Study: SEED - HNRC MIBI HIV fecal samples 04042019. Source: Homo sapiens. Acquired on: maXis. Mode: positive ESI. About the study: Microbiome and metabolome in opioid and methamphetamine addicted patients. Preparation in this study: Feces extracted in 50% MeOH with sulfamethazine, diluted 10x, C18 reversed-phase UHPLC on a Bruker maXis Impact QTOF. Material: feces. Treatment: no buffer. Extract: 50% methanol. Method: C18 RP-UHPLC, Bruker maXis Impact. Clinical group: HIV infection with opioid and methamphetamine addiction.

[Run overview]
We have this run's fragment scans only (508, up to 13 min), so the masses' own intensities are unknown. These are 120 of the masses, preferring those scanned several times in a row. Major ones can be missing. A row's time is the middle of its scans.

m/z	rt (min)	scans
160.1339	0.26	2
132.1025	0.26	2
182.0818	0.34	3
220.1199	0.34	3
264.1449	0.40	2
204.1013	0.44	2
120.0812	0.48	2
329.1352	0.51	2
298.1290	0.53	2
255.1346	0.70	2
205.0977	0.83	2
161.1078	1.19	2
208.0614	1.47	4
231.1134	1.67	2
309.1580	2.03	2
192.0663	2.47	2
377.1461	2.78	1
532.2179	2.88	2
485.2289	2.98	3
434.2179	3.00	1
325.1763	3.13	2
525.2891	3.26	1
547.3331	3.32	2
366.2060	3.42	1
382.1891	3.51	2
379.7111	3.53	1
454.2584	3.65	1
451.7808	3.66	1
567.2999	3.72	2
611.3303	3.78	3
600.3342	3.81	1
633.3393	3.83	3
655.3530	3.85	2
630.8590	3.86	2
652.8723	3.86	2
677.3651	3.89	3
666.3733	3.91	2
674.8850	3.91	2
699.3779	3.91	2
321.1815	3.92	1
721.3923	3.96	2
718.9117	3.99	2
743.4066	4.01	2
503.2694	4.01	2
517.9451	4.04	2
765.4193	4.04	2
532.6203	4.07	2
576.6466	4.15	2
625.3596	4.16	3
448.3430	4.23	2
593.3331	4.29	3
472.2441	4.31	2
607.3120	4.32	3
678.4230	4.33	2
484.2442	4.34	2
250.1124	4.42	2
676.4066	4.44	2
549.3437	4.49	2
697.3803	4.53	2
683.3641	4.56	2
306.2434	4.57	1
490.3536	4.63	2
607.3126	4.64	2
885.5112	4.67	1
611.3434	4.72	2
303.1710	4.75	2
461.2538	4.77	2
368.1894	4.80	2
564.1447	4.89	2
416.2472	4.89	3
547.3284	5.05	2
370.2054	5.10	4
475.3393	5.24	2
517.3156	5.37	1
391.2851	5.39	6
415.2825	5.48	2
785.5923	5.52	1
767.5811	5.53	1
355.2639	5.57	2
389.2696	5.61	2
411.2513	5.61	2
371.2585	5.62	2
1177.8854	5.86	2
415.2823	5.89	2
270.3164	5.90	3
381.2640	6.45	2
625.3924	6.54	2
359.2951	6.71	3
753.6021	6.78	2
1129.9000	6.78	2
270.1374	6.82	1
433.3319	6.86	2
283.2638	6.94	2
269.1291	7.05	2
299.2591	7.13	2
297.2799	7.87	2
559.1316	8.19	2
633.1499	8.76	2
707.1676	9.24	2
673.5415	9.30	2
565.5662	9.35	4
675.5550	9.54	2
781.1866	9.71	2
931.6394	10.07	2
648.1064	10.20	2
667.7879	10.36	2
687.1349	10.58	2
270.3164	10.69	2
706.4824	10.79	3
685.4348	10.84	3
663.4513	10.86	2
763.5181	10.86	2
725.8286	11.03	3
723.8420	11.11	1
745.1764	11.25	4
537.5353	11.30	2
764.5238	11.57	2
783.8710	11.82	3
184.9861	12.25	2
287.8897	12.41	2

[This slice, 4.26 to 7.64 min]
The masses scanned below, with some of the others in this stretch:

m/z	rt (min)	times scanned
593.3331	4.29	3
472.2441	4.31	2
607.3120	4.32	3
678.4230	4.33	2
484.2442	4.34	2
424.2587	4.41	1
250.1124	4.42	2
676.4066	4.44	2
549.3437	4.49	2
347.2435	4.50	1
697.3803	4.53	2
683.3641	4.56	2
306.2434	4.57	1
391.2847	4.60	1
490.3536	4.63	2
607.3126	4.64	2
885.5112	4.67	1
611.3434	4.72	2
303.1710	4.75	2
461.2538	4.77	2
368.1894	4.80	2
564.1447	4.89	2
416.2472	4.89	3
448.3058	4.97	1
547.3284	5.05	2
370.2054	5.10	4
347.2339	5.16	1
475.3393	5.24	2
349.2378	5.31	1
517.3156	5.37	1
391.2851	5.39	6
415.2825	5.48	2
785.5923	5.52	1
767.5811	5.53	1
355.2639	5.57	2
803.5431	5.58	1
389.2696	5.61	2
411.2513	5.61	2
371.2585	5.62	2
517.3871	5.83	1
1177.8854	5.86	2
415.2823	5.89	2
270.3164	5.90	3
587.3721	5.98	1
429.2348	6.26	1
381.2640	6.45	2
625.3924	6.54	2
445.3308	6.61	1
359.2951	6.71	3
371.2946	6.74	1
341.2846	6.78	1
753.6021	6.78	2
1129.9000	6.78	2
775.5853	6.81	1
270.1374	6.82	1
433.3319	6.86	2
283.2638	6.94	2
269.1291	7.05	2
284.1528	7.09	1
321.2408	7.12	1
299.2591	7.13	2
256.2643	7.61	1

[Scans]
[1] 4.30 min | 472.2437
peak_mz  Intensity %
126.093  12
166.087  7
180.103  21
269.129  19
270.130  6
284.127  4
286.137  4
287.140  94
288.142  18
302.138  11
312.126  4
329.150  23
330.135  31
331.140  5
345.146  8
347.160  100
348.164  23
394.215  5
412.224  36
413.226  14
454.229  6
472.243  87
Likely formula C25H33N3O6 ([M+H]+, ion C25H34N3O6+). Likely class: Tetrapyrroles and derivatives.
Fragment ions: 166.087 C9H12NO2+ | 180.103 C10H14NO2+ | 269.129 C16H17N2O2+ | 287.140 C16H19N2O3+ loss of C9H15NO3 | 329.150 C18H21N2O4+ loss of C7H13NO2 | 330.135 C18H20NO5+ loss of C7H14N2O | 345.146 C18H21N2O5+ loss of C7H13NO | 347.160 C18H23N2O5+ loss of C7H11NO | 394.215 C23H28N3O3+ loss of C2H6O3 | 412.224 C23H30N3O4+ loss of C2H4O2 | 472.243 C25H34N3O6+ precursor

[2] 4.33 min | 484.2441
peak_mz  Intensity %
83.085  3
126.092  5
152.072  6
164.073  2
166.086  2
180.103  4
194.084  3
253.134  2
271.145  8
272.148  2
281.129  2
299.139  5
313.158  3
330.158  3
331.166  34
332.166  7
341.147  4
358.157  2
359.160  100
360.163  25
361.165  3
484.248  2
Ion formula C26H34N3O6+; adduct and structure open. Likely class: Tetrapyrroles and derivatives.
Fragment ions: 126.092 C7H12NO+ | 152.072 C8H10NO2+ | 271.145 C16H19N2O2+ | 299.139 C17H19N2O3+ loss of C9H15NO3 | 331.166 C18H23N2O4+ loss of C8H11NO2 | 332.166 C22H22NO2+ loss of C4H12N2O4 | 359.160 C19H23N2O5+ loss of C7H11NO | 484.248 C26H34N3O6+ precursor

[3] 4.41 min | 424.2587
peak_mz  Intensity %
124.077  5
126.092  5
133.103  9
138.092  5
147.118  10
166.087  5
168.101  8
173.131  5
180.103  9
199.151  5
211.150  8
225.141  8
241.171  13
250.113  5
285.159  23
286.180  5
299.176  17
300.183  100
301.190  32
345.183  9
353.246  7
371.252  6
By mass alone: 147.118 C11H15+, 138.092 C8H12NO+, 126.092 C7H12NO+.

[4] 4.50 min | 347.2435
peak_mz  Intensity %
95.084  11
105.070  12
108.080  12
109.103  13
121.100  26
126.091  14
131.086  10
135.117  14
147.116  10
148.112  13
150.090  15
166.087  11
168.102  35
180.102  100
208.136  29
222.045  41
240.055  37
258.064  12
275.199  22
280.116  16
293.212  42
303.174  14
Ion formula C18H35O6+; adduct and structure open. This scan alone may not settle the call. Much of the strong signal is not assigned to this ion.

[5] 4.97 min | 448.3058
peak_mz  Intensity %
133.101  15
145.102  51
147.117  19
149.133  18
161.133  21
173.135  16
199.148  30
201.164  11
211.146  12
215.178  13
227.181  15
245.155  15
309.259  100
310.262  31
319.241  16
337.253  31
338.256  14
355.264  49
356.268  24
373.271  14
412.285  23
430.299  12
Likely formula C26H41NO5 ([M+H]+, ion C26H42NO5+). Likely class: Steroids and steroid derivatives.
Chance of each structure for C26H41NO5 [M+H]+: CC(CCC(=O)NCC(=O)O)C1CCC2C3CCC4CC(O)CCC4(C)C3CC(=O)C12C (in silico), p=0.12 | something else, p=0.88
Fragment ions: 133.101 C10H13+ | 145.102 C11H13+ | 147.117 C11H15+ | 149.133 C11H17+ | 161.133 C12H17+ | 199.148 C15H19+ | 201.164 C15H21+ | 227.181 C17H23+ | 245.155 C16H21O2+ | 309.259 C23H33+ loss of C3H9NO5 | 337.253 C24H33O+ | 355.264 C24H35O2+ loss of C2H7NO3 | 412.285 C26H38NO3+ loss of 2 H2O | 430.299 C26H40NO4+ loss of H2O

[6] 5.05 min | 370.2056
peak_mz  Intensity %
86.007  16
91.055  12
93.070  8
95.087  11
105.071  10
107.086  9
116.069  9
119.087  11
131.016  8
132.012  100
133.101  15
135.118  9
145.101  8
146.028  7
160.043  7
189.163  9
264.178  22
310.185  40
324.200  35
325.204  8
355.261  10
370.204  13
Likely formula C19H31NO4S ([M+H]+, ion C19H32NO4S+). Likely class: Carboxylic acids and derivatives.
Fragment ions: 86.007 C3H4NS+ | 91.055 C7H7+ | 93.070 C7H9+ | 105.071 C8H9+ | 107.086 C8H11+ | 119.087 C9H11+ | 131.016 C5H7O2S+ | 132.012 C4H6NO2S+ | 133.101 C10H13+ | 135.118 C10H15+ | 145.101 C11H13+ | 146.028 C5H8NO2S+ | 160.043 C6H10NO2S+ | 264.178 C16H26NS+ loss of C3H6O4 | 310.185 C17H28NO2S+ loss of C2H4O2 | 324.200 C18H30NO2S+ loss of CH2O2 | 370.204 C19H32NO4S+ precursor

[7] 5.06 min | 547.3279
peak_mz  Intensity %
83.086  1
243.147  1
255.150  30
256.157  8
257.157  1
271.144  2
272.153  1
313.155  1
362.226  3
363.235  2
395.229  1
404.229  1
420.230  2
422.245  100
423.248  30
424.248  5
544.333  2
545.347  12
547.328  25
Likely formula C32H42N4O4 ([M+H]+, ion C32H43N4O4+).
Fragment ions: 255.150 C16H19N2O+ | 422.245 C25H32N3O3+ loss of C7H11NO | 547.328 C32H43N4O4+ precursor

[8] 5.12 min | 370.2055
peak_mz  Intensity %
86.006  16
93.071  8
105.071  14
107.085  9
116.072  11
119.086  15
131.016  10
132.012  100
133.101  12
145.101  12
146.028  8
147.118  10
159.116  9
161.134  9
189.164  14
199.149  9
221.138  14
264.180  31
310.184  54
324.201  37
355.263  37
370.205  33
Ion formula probably C19H32NO4S+.
Fragment ions: 86.006 C3H4NS+ | 93.071 C7H9+ | 107.085 C8H11+ | 116.072 C5H10NO2+ | 119.086 C9H11+ | 131.016 C5H7O2S+ | 132.012 C4H6NO2S+ | 133.101 C10H13+ | 145.101 C11H13+ | 146.028 C5H8NO2S+ | 147.118 C11H15+ | 161.134 C12H17+ | 189.164 C14H21+ loss of C5H11NO4S | 199.149 C15H19+ | 264.180 C16H26NS+ loss of C3H6O4 | 310.184 C17H28NO2S+ loss of C2H4O2 | 324.201 C18H30NO2S+ loss of CH2O2 | 370.205 C19H32NO4S+ precursor

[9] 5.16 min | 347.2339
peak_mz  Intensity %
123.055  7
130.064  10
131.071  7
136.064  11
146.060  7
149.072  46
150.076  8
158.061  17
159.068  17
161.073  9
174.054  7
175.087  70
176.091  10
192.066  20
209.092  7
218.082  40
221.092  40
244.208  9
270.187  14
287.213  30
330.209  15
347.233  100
Likely formula C20H30N2O3 ([M+H]+, ion C20H31N2O3+).
Fragment ions: 123.055 C6H7N2O+ | 131.071 C6H11O3+ | 136.064 C7H8N2O+• | 146.060 C9H8NO+ | 149.072 C8H9N2O+ loss of C12H22O2 | 158.061 C10H8NO+ loss of C10H23NO2 | 159.068 C10H9NO+• | 175.087 C10H11N2O+ loss of C10H20O2 | 192.066 C10H10NO3+ loss of C10H21N | 209.092 C10H13N2O3+ loss of C10H18 | 218.082 C12H12NO3+ loss of C8H19N | 221.092 C11H13N2O3+ loss of C9H18 | 270.187 C18H24NO+ loss of C2H7NO2 | 287.213 C18H27N2O+ loss of C2H4O2 | 330.209 C20H28NO3+ loss of NH3 | 347.233 C20H31N2O3+ precursor

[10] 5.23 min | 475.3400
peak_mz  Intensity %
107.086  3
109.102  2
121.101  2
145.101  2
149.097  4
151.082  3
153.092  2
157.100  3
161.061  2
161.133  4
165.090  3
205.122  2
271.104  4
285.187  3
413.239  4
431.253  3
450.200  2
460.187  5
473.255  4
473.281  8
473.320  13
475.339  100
Ion formula probably C27H48NaO5+. This ion alone may not settle the call.

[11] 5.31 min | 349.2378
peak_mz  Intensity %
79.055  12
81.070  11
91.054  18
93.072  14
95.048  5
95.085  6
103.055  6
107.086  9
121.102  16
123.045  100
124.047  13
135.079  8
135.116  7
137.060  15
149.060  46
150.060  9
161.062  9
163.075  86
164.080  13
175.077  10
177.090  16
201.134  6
Ion formula C21H33O4+; adduct and structure open. Likely class: Fatty Acyls.
Fragment ions: 79.055 C6H7+ | 81.070 C6H9+ | 91.054 C7H7+ | 95.085 C7H11+ | 103.055 C8H7+ | 107.086 C8H11+ | 121.102 C9H13+ | 123.045 C7H7O2+ | 135.116 C10H15+ | 137.060 C8H9O2+ | 149.060 C9H9O2+ | 175.077 C11H11O2+ loss of C10H22O2

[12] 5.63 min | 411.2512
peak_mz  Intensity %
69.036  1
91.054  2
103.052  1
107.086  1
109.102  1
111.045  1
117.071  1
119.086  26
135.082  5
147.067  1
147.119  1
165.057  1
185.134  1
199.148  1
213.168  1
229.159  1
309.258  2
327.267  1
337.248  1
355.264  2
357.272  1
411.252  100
Tentatively 3,12-Diketocholanic acid, CC(CCC(=O)O)C1CCC2C3CCC4CC(=O)CCC4(C)C3CC(=O)C12C (C24H36O4, [M+Na]+).
Chance of each structure for C24H36O4 [M+Na]+: 3,12-Diketocholanic acid, CC(CCC(=O)O)C1CCC2C3CCC4CC(=O)CCC4(C)C3CC(=O)C12C, p=0.53 | 3,7-Diketocholanic acid, CC(CCC(=O)O)C1CCC2C3C(=O)CC4CC(=O)CCC4(C)C3CCC12C, p=0.11 | 3,6-Diketocholanic acid, CC(CCC(=O)O)C1CCC2C3CC(=O)C4CC(=O)CCC4(C)C3CCC12C, p=0.09 | something else, p=0.27
Fragment ions: 91.054 C7H7+ | 107.086 C8H11+ | 117.071 C9H9+ | 119.086 C9H11+ | 147.067 C6H11O4+ | 185.134 C14H17+ | 229.159 C16H21O+ loss of C8H15NaO3 | 309.258 C23H33+ loss of CH3NaO4 | 411.252 C24H36NaO4+ precursor

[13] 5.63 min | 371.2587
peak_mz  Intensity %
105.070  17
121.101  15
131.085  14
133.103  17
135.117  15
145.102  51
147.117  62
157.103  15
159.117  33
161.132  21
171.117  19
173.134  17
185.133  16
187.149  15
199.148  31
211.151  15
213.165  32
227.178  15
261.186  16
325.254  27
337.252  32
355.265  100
Ion formula C24H35O3+; adduct and structure open. Likely class: Steroids and steroid derivatives.
Fragment ions: 105.070 C8H9+ | 121.101 C9H13+ | 135.117 C10H15+ | 145.102 C11H13+ | 147.117 C11H15+ | 159.117 C12H15+ | 161.132 C12H17+ | 171.117 C13H15+ | 185.133 C14H17+ loss of C10H18O3 | 187.149 C14H19+ loss of C10H16O3 | 199.148 C15H19+ loss of C9H16O3 | 213.165 C16H21+ loss of C8H14O3 | 261.186 C17H25O2+ loss of C7H10O | 325.254 C23H33O+ loss of CH2O2

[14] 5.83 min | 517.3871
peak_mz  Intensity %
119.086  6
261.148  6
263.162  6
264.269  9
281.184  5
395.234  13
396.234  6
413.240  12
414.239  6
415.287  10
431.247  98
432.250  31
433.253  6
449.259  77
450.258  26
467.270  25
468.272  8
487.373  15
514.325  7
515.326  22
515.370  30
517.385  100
By mass alone: 119.086 C9H11+.

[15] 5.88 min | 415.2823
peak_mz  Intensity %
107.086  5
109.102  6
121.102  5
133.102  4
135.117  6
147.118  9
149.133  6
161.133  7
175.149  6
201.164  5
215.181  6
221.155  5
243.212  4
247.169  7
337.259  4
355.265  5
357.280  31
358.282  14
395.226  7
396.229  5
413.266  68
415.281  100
Ion formula C24H40NaO4+; adduct and structure open.

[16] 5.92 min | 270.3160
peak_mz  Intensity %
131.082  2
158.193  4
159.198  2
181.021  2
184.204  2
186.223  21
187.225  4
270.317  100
Ion formula C18H40N+; adduct and structure open. This scan alone may not settle the call.

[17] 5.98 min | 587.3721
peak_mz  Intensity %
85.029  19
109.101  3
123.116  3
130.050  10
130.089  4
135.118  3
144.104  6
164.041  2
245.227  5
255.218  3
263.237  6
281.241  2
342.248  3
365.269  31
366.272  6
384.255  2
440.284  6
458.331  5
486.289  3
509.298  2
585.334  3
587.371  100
Losses from the precursor: C5H7NO3 to 458.331. By mass alone: 135.118 C10H15+, 130.050 C5H8NO3+, 109.101 C8H13+, 85.029 C4H5O2+.

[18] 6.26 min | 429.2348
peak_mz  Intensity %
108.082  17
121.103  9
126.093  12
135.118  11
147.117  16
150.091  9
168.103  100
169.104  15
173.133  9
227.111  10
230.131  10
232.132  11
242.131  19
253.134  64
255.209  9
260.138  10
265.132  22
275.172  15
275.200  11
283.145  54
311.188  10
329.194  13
By mass alone: 173.133 C13H17+, 147.117 C11H15+, 135.118 C10H15+.

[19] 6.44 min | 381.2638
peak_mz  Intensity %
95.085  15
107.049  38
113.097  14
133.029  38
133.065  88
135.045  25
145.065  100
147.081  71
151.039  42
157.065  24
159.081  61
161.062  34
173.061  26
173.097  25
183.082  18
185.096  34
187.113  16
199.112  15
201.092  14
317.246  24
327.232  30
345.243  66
Likely formula C22H36O5 ([M+H]+, ion C22H37O5+).
Chance of each structure for C22H36O5 [M+H]+: 2-(8,9-dihydroxypentadecyl)-6-hydroxybenzoic acid, CCCCCCC(O)C(O)CCCCCCCc1cccc(O)c1C(=O)O (in silico), p=0.08 | 2-(7,8-dihydroxypentadecyl)-6-hydroxybenzoic acid, CCCCCCCC(O)C(O)CCCCCCc1cccc(O)c1C(=O)O, p=0.04 | something else, p=0.88
Fragment ions: 95.085 C7H11+ | 107.049 C7H7O+ | 113.097 C7H13O+ | 133.029 C8H5O2+ | 133.065 C9H9O+ | 135.045 C8H7O2+ | 145.065 C10H9O+ | 147.081 C10H11O+ | 151.039 C8H7O3+ | 157.065 C11H9O+ | 159.081 C11H11O+ | 173.061 C11H9O2+ | 173.097 C12H13O+ | 183.082 C13H11O+ | 185.096 C13H13O+ | 187.113 C13H15O+ | 199.112 C14H15O+ | 201.092 C13H13O2+ | 327.232 C22H31O2+ loss of 3 H2O | 345.243 C22H33O3+ loss of 2 H2O

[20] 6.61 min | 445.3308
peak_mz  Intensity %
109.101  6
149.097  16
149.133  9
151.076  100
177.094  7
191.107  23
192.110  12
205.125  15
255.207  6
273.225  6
Likely formula C28H44O4 ([M+H]+, ion C28H45O4+). Likely class: Prenol lipids.
Fragment ions: 109.101 C8H13+ | 149.097 C10H13O+ | 149.133 C11H17+ | 151.076 C9H11O2+ | 191.107 C12H15O2+

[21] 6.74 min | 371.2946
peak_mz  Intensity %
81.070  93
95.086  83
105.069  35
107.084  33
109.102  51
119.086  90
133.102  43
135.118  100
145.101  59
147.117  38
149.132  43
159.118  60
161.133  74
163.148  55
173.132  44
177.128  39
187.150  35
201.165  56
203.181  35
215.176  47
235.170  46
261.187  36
Ion formula C25H39O2+; adduct and structure open. Likely class: Steroids and steroid derivatives.
Fragment ions: 81.070 C6H9+ | 95.086 C7H11+ | 109.102 C8H13+ | 119.086 C9H11+ | 133.102 C10H13+ | 135.118 C10H15+ | 145.101 C11H13+ | 147.117 C11H15+ | 159.118 C12H15+ | 161.133 C12H17+ | 163.148 C12H19+ | 173.132 C13H17+ loss of C12H22O2 | 177.128 C12H17O+ loss of C13H22O | 201.165 C15H21+ loss of C10H18O2 | 203.181 C15H23+ loss of C10H16O2 | 235.170 C15H23O2+ loss of C10H16 | 261.187 C17H25O2+ loss of C8H14

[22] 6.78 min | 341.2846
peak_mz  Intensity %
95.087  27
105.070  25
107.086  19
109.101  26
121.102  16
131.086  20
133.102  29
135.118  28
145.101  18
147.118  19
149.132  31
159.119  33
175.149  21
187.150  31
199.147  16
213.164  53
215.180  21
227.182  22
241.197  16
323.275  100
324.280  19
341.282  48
Ion formula C24H37O+; adduct and structure open. Likely class: Steroids and steroid derivatives.
Chance of each structure: CC(CCC=O)C1CCC2C3CCC4CC(O)CCC4(C)C3=CCC12C as [M+H-H2O]+, p=0.04 | CC(=O)CCCC1CCC2C3CC=C4CC(O)CCC4(C)C3CCC12C as [M+H-H2O]+, p=0.03 | Lithocholic acid, CC(CCC(=O)O)C1CCC2C3CCC4CC(O)CCC4(C)C3CCC12C as [M+H-2H2O]+, p=0.03 | something else, p=0.90
Fragment ions: 95.087 C7H11+ | 105.070 C8H9+ | 107.086 C8H11+ | 109.101 C8H13+ | 121.102 C9H13+ | 131.086 C10H11+ | 133.102 C10H13+ | 135.118 C10H15+ | 145.101 C11H13+ loss of C13H24O | 147.118 C11H15+ loss of C13H22O | 175.149 C13H19+ loss of C11H18O | 213.164 C16H21+ loss of C8H16O | 215.180 C16H23+ loss of C8H14O | 241.197 C18H25+ loss of C6H12O | 323.275 C24H35+ loss of H2O | 341.282 C24H37O+ precursor

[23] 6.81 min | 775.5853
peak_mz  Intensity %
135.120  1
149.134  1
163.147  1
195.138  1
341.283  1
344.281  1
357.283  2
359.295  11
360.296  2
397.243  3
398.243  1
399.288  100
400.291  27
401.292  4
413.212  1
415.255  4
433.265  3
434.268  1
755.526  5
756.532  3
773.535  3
Ion formula C48H80NaO6+; adduct and structure open. Likely class: Steroids and steroid derivatives.
Fragment ions: 399.288 C24H40NaO3+

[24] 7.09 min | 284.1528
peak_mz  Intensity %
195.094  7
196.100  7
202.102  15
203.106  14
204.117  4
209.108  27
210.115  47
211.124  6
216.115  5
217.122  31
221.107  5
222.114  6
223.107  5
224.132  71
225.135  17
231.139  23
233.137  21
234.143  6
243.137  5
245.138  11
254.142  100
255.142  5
Losses from the precursor: CH2O to 254.142, C2H4O2 to 224.132.

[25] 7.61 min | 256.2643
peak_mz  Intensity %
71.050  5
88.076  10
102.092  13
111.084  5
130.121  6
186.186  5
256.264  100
Likely formula C16H33NO ([M+H]+, ion C16H34NO+).
Fragment ions: 71.050 C4H7O+ loss of C12H27N | 88.076 C4H10NO+ loss of C12H24 | 102.092 C5H12NO+ loss of C11H22 | 186.186 C11H24NO+ loss of C5H10 | 256.264 C16H34NO+ precursor

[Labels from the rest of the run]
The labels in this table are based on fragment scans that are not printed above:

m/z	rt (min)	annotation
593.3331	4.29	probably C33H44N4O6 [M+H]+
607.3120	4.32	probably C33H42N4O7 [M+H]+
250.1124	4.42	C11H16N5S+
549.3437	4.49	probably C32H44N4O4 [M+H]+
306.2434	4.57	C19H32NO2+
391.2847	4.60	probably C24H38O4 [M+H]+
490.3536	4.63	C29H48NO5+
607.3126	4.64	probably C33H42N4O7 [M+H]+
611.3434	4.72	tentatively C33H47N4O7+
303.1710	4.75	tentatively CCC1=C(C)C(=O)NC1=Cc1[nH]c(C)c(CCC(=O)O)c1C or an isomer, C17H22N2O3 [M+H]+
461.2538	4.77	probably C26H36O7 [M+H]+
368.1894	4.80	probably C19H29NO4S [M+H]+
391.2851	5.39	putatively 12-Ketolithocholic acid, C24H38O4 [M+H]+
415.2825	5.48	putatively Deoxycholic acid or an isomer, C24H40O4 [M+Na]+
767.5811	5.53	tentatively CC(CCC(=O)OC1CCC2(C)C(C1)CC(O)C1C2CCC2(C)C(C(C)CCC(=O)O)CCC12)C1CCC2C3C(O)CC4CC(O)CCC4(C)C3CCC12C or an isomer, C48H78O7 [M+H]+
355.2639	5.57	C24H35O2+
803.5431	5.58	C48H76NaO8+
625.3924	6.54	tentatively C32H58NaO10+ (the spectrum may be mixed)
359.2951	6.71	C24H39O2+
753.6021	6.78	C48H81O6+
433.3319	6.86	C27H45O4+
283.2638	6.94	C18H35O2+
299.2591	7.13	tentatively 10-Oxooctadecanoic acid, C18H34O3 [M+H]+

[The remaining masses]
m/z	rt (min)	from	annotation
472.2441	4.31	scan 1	probably C25H33N3O6 [M+H]+
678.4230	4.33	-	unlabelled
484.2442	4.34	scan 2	C26H34N3O6+
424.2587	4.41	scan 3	unlabelled
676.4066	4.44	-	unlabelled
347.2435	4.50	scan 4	probably C18H35O6+ (the spectrum may be mixed)
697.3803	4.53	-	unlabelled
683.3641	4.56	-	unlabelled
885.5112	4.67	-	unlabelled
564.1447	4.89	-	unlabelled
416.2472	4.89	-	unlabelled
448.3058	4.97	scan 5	probably C26H41NO5 [M+H]+
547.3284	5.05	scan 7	probably C32H42N4O4 [M+H]+
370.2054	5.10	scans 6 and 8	probably C19H31NO4S [M+H]+
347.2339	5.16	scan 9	probably C20H30N2O3 [M+H]+
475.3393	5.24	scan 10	tentatively C27H48NaO5+
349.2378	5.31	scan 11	C21H33O4+
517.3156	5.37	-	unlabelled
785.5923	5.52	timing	probably [2M+H]+ of the molecule that gives 415.2825 (putatively Deoxycholic acid or an isomer)
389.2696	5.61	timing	probably [M+H]+ of the molecule that gives 411.2513 (tentatively 3,12-Diketocholanic acid)
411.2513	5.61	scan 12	tentatively 3,12-Diketocholanic acid, C24H36O4 [M+Na]+
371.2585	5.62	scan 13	C24H35O3+
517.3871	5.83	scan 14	unlabelled
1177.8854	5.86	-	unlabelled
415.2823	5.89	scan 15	probably C24H40NaO4+
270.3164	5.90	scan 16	probably C18H40N+
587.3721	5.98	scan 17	unlabelled
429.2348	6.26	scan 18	unlabelled
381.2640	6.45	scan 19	probably C22H36O5 [M+H]+
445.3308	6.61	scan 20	probably C28H44O4 [M+H]+
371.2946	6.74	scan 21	C25H39O2+
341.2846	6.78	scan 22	C24H37O+
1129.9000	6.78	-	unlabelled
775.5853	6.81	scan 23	C48H80NaO6+
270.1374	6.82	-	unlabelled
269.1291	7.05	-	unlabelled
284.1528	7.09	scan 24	unlabelled
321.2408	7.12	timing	probably [M+Na]+ of the molecule that gives 299.2591 (tentatively 10-Oxooctadecanoic acid)
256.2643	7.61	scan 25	probably C16H33NO [M+H]+

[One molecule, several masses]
- At 5.48 min, 2 masses probably come from one molecule, putatively Deoxycholic acid or an isomer (C24H40O4): 415.2825 [M+Na]+ and 785.5923 [2M+H]+.
- At 5.61 min, 2 masses probably come from one molecule, tentatively 3,12-Diketocholanic acid (C24H36O4): 411.2513 [M+Na]+ and 389.2696 [M+H]+.
- At 7.13 min, 2 masses probably come from one molecule, tentatively 10-Oxooctadecanoic acid (C18H34O3): 299.2591 [M+H]+ and 321.2408 [M+Na]+.